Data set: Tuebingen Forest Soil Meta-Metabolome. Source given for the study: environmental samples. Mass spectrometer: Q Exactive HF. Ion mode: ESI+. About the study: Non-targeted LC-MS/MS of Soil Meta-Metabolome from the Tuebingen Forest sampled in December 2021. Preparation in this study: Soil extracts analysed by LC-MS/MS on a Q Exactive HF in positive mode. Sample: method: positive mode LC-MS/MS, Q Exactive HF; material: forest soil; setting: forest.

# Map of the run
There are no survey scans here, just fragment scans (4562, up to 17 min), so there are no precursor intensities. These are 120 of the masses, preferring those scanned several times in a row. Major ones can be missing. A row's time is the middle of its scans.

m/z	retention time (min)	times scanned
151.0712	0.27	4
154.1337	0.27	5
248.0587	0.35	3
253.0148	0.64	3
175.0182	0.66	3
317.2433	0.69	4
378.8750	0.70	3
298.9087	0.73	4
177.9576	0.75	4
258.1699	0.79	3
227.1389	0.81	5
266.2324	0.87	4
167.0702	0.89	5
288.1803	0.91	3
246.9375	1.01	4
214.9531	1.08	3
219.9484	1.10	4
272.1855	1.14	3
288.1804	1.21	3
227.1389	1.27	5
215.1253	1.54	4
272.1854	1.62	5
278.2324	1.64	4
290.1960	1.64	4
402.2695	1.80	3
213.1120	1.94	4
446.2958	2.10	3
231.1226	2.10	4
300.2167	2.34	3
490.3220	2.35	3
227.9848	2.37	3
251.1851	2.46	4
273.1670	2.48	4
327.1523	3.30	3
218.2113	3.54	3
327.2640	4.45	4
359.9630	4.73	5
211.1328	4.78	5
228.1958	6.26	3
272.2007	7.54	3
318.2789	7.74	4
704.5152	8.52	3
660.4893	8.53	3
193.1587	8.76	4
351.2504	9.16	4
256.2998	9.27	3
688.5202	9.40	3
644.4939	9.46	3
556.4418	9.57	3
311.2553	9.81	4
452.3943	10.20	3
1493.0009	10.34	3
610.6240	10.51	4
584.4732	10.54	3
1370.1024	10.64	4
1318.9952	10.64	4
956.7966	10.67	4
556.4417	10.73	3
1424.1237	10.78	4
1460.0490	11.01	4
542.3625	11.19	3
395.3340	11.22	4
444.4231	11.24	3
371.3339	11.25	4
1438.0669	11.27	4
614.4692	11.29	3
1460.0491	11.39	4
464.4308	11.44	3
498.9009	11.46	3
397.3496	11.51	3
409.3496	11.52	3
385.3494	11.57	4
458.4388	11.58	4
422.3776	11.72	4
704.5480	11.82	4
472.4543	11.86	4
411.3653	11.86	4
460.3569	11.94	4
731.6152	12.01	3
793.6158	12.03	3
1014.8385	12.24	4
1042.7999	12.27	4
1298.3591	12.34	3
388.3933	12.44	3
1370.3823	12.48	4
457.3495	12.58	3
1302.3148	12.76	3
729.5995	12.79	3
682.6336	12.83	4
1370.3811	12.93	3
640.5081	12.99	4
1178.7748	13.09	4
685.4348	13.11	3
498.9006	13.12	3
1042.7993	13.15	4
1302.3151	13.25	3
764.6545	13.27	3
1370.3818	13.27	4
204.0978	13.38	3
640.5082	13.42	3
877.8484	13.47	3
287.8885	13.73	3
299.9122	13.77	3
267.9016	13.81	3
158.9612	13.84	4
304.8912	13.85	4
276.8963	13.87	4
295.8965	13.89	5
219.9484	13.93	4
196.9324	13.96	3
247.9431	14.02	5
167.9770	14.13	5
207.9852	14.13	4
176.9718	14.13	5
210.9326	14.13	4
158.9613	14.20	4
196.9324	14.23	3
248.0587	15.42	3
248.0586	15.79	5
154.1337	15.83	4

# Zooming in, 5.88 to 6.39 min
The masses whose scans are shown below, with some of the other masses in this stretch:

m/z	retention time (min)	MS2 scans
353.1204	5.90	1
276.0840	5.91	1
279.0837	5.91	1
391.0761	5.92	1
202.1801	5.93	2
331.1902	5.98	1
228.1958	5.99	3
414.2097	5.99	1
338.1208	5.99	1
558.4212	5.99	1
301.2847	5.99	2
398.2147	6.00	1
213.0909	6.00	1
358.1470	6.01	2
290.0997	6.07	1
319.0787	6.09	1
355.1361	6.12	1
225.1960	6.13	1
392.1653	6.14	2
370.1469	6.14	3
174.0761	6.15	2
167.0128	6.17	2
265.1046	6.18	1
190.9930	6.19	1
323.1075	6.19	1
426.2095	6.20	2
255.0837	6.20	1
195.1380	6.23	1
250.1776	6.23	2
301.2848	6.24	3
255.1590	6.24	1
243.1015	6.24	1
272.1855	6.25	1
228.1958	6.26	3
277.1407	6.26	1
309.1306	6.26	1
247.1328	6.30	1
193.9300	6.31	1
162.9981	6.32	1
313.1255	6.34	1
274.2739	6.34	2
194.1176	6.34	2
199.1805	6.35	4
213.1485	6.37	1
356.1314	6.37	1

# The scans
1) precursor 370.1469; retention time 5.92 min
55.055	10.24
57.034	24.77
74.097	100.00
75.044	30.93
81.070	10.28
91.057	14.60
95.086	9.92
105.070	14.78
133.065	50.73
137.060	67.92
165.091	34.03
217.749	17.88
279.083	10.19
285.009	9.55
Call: Candidate ion formulas, none certain: C21H24NO3S+, score 0.78; C15H25NNaO8+, score 0.18. Top candidate: [M+H]+ of C21H23NO3S. If C21H24NO3S+: peaks explained: 165.091 C10H13O2+, 137.060 C8H9O2+, 133.065 C9H9O+, 105.070 C8H9+, 95.086 C7H11+, 91.057 C4H11S+, 81.070 C6H9+, 75.044 C3H7O2+, 74.097 C4H12N+, 57.034 C3H5O+, 55.055 C4H7+.

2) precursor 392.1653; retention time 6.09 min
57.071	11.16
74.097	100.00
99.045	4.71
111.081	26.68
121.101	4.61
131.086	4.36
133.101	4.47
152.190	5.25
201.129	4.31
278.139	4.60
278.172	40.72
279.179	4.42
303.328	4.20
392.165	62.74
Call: By mass alone: 111.081 C7H11O+, 74.097 C4H12N+. Candidate ion formulas, none certain: C15H26N3O9+, score 0.12.

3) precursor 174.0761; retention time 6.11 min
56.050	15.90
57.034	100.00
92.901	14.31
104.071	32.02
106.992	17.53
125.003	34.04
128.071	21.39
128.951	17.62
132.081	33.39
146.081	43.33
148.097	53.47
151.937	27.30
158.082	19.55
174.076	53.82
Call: Best ion formula, uncertain: C7H12NO4+.

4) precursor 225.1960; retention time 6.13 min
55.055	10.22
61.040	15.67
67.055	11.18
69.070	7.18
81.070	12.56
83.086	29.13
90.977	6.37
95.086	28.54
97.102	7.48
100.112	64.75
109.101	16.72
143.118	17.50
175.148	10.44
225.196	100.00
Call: Ion C13H25N2O+, likely [M+H]+ of C13H24N2O; structure open. Estimated probability 0.96.
Peak assignments:
- 55.055 C4H7+
- 67.055 C5H7+
- 69.070 C5H9+
- 81.070 C6H9+
- 83.086 C6H11+
- 95.086 C7H11+
- 97.102 C7H13+
- 100.112 C6H14N+
- 109.101 C8H13+
- 143.118 C7H15N2O+ (C6H10 lost)
- 225.196 C13H25N2O+ (precursor)

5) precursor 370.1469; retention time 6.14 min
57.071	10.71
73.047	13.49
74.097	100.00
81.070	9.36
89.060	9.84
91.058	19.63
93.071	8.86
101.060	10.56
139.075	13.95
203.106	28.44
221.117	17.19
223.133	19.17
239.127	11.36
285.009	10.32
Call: By mass alone: 101.060 C5H9O2+, 89.060 C4H9O2+, 81.070 C6H9+, 74.097 C4H12N+.

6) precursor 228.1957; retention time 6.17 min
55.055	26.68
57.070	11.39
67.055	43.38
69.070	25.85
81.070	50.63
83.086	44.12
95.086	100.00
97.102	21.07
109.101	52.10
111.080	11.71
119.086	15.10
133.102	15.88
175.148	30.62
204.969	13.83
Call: Composition C13H26NO2+; not identified further. Estimated probability 1.00. Likely class: Fatty Acyls.
Peak assignments:
- 55.055 C4H7+
- 57.070 C4H9+
- 67.055 C5H7+
- 69.070 C5H9+
- 81.070 C6H9+
- 83.086 C6H11+
- 95.086 C7H11+
- 97.102 C7H13+
- 109.101 C8H13+
- 111.080 C7H11O+
- 119.086 C9H11+
- 133.102 C10H13+
- 175.148 C13H19+ (2 H2O + NH3 lost)

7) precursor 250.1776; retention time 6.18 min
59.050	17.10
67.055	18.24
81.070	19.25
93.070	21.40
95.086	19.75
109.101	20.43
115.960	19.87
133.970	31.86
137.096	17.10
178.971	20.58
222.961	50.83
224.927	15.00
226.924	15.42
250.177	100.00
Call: Composition C13H25NNaO2+; not identified further. Estimated probability 0.98. Likely class: Fatty Acyls. This ion alone may not settle the call.
Peak assignments:
- 59.050 C3H7O+
- 67.055 C5H7+
- 81.070 C6H9+
- 93.070 C7H9+
- 95.086 C7H11+
- 109.101 C8H13+
- 137.096 C9H13O+
- 250.177 C13H25NNaO2+ (precursor)

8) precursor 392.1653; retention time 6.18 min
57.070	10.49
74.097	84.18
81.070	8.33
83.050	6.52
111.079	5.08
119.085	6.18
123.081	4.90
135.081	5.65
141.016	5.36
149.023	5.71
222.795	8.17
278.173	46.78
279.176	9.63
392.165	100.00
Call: By mass alone: 135.081 C9H11O+, 123.081 C8H11O+, 119.085 C9H11+, 83.050 C5H7O+, 81.070 C6H9+, 74.097 C4H12N+, 57.070 C4H9+.

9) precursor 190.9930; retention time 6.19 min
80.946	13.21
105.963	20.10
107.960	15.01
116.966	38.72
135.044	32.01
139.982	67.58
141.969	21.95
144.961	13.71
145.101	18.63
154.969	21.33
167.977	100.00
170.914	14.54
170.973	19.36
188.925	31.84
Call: Likely inorganic or metal-containing ion. Estimated probability 0.80.

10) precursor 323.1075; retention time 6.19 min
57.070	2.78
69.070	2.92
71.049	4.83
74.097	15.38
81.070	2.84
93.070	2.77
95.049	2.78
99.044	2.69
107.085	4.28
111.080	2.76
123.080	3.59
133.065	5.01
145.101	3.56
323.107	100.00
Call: By mass alone: 99.044 C5H7O2+, 95.049 C6H7O+, 93.070 C7H9+, 81.070 C6H9+, 74.097 C4H12N+, 71.049 C4H7O+, 69.070 C5H9+, 57.070 C4H9+.

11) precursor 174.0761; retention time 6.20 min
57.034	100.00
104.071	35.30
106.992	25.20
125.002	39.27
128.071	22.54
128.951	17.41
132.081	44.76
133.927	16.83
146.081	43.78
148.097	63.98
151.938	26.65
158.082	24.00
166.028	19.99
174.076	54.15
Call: Composition C7H12NO4+; not identified further.

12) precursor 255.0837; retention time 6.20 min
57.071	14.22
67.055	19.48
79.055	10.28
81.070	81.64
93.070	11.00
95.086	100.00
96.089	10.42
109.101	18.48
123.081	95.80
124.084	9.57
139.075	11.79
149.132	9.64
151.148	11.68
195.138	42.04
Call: By mass alone: 123.081 C8H11O+, 95.086 C7H11+, 93.070 C7H9+, 81.070 C6H9+, 79.055 C6H7+. Candidate ion formulas, none certain: C16H15OS+, score 0.25; C10H16NaO6+, score 0.12.

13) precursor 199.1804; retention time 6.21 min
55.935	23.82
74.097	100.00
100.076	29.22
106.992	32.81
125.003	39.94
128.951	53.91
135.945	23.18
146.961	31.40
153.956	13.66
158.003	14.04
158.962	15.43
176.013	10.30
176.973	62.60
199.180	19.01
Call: Composition C11H23N2O+; not identified further. A better scan would help confirm this. Much of the strong signal is not assigned to this ion.

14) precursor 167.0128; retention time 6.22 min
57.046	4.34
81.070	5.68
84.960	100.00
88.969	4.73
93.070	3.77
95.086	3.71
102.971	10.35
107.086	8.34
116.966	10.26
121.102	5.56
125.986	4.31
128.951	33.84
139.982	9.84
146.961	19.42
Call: Likely inorganic or metal-containing ion. A better scan would help confirm this. Estimated probability 0.78.

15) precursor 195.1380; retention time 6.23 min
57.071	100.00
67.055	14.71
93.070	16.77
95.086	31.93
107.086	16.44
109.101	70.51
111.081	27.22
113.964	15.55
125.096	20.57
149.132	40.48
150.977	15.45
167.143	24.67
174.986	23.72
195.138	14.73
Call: Composition C12H19O2+; not identified further. Estimated probability 1.00.
Peak assignments:
- 57.071 C4H9+
- 67.055 C5H7+
- 93.070 C7H9+
- 95.086 C7H11+
- 107.086 C8H11+ (C4H8O2 lost)
- 109.101 C8H13+ (C4H6O2 lost)
- 111.081 C7H11O+ (C5H8O lost)
- 125.096 C8H13O+ (C4H6O lost)
- 149.132 C11H17+ (CH2O2 lost)
- 167.143 C11H19O+ (CO lost)
- 195.138 C12H19O2+ (precursor)

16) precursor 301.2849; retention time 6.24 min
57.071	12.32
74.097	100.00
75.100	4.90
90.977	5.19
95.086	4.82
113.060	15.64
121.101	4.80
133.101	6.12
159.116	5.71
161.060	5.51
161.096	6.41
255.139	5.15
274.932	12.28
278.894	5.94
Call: Best ion formula, uncertain: C17H37N2O2+. A better scan would help confirm this. Estimated probability 0.75.
Peak assignments:
- 57.071 C4H9+
- 74.097 C4H12N+
- 95.086 C7H11+
- 113.060 C6H9O2+
- 121.101 C9H13+
- 133.101 C10H13+
- 159.116 C12H15+

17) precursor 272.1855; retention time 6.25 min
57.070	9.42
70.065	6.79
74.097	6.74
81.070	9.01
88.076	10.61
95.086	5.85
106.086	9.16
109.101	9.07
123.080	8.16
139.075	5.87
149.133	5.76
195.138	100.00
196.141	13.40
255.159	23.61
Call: Ion C14H26NO4+, likely [M+NH4]+ of C14H22O4; structure open. Estimated probability 0.94.
Peak assignments:
- 57.070 C4H9+
- 81.070 C6H9+
- 95.086 C7H11+
- 109.101 C8H13+
- 123.080 C8H11O+
- 139.075 C8H11O2+
- 149.133 C11H17+
- 195.138 C12H19O2+ (C2H7NO2 lost)
Structure candidates for C14H22O4 [M+NH4]+, most likely first:
- CCC1(C(C)C)OC(=O)C(=C(C)OC(C)=O)C1C (16%)
- CC(C)(C)CC(C)(C)C1=CC(=O)OC1CC(=O)O (6%)
- CCC1(CC)OC(=O)C(=C(C)OC(C)=O)C1(C)C (5%)
- other (73%)

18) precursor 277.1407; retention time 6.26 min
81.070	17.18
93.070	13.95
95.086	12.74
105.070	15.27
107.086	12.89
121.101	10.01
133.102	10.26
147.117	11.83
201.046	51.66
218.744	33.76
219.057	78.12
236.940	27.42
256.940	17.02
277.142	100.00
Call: Comes out with scan 17, and the two masses fit one molecule, C14H22O4, as [M+NH4]+ there and [M+Na]+ here. The ion is then C14H22NaO4+.

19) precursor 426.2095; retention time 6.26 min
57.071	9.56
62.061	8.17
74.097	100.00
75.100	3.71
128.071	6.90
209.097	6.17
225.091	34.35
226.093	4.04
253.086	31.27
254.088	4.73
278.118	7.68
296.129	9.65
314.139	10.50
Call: By mass alone: 128.071 C6H10NO2+, 74.097 C4H12N+, 57.071 C4H9+.

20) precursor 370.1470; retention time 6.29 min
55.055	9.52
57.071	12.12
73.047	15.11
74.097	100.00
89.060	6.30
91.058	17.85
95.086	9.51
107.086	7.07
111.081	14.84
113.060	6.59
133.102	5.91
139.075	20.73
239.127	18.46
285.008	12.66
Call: Candidate ion formulas, none certain: C21H24NO3S+, score 0.65; C15H25NNaO8+, score 0.09. Top candidate: [M+H]+ of C21H23NO3S. If C21H24NO3S+: fragment formulas: 139.075 C8H11O2+, 133.102 C10H13+, 113.060 C6H9O2+, 111.081 C7H11O+, 107.086 C8H11+, 95.086 C7H11+, 91.058 C4H11S+, 74.097 C4H12N+, 57.071 C4H9+, 55.055 C4H7+.

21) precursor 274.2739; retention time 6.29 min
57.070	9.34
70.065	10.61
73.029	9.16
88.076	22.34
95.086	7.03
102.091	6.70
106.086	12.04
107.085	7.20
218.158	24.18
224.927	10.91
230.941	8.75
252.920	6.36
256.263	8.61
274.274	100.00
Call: Composition C16H36NO2+; not identified further. Estimated probability 0.99.
Peak assignments:
- 57.070 C4H9+
- 70.065 C4H8N+
- 73.029 C3H5O2+
- 88.076 C4H10NO+
- 95.086 C7H11+
- 102.091 C5H12NO+
- 106.086 C4H12NO2+
- 107.085 C8H11+
- 274.274 C16H36NO2+ (precursor)

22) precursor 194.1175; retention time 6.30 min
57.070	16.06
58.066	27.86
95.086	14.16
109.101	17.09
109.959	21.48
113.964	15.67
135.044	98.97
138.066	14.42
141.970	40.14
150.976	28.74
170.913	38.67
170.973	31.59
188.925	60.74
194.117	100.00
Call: Ion C11H16NO2+, likely [M+H]+ of C11H15NO2; structure open.

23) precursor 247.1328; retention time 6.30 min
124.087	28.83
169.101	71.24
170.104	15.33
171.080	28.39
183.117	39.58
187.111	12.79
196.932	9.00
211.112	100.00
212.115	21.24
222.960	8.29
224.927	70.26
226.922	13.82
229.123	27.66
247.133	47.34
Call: Composition C15H19O3+; not identified further. A better scan would help confirm this. Estimated probability 0.98.
Peak assignments:
- 169.101 C13H13+ (C2H6O3 lost)
- 183.117 C14H15+ (CH2O2 + H2O lost)
- 211.112 C15H15O+ (2 H2O lost)
- 229.123 C15H17O2+ (H2O lost)
- 247.133 C15H19O3+ (precursor)

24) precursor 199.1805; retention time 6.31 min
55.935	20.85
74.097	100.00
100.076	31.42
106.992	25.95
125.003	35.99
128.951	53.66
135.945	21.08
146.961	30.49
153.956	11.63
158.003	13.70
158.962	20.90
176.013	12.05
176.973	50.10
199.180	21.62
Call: Composition C11H23N2O+; not identified further. A better scan would help confirm this. Much of the strong signal is not assigned to this ion.

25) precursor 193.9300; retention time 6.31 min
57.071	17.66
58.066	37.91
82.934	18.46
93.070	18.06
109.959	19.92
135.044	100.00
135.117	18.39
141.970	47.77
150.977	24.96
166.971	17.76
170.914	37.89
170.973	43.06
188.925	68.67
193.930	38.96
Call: No annotation.

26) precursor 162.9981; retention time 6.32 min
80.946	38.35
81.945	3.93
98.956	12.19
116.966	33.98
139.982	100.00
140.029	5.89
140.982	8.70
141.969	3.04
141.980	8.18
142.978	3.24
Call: Likely inorganic or metal-containing ion. Estimated probability 0.80.

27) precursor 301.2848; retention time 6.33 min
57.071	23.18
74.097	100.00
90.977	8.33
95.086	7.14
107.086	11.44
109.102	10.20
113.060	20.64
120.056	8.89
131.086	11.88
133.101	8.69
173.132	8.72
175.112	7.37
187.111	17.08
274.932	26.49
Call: By mass alone: 95.086 C7H11+, 74.097 C4H12N+. Candidate ion formulas, none certain: C17H37N2O2+, score 0.33.

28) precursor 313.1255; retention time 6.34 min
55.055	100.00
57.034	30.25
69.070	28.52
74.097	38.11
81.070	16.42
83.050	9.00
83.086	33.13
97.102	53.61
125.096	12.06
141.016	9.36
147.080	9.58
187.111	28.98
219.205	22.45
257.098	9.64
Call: By mass alone: 97.102 C7H13+, 83.086 C6H11+, 83.050 C5H7O+, 81.070 C6H9+, 74.097 C4H12N+, 69.070 C5H9+.

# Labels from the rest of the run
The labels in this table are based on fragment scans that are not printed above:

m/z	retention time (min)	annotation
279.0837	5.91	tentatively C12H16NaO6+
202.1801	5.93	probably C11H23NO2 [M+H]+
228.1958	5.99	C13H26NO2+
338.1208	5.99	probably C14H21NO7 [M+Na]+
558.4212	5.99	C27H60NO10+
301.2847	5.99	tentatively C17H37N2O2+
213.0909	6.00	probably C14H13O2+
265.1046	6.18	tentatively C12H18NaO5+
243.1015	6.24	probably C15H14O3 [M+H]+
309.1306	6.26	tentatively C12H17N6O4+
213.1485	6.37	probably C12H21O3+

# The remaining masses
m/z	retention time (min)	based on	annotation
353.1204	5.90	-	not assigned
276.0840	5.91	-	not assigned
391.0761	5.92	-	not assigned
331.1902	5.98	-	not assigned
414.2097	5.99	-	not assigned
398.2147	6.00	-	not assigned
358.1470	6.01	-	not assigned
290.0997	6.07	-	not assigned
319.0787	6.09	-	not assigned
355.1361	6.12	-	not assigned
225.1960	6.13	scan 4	probably C13H24N2O [M+H]+
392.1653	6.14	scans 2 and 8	not assigned
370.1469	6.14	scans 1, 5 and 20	not assigned
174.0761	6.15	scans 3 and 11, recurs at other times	tentatively C7H12NO4+ (perhaps background, or a peak's tail)
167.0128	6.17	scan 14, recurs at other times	probably an inorganic or metal-containing ion (perhaps background, or a peak's tail)
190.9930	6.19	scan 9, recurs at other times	probably an inorganic or metal-containing ion (perhaps background, or a peak's tail)
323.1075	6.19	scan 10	not assigned
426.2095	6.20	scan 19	not assigned
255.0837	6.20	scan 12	not assigned
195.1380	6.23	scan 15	C12H19O2+
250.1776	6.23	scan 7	probably C13H25NNaO2+
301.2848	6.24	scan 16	tentatively C17H37N2O2+
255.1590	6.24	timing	probably [M+H]+ of the molecule that gives 272.1855 (C14H22O4)
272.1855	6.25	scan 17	probably C14H22O4 [M+NH4]+
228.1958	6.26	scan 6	C13H26NO2+
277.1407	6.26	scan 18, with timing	probably [M+Na]+ of the molecule that gives 272.1855 (C14H22O4)
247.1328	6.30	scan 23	probably C15H19O3+
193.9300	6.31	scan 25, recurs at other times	not assigned (perhaps background, or a peak's tail)
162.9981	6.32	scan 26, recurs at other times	probably an inorganic or metal-containing ion (perhaps background, or a peak's tail)
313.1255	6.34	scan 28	not assigned
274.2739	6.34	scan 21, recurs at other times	C16H36NO2+ (perhaps background, or a peak's tail)
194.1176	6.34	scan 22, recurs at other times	probably C11H15NO2 [M+H]+ (perhaps background, or a peak's tail)
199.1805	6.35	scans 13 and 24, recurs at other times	probably C11H23N2O+ (the spectrum may be mixed) (perhaps background, or a peak's tail)
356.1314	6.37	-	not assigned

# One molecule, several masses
- At 6.25 min, 3 masses probably come from one molecule, C14H22O4: 272.1855 [M+NH4]+, 255.1590 [M+H]+ and 277.1407 [M+Na]+.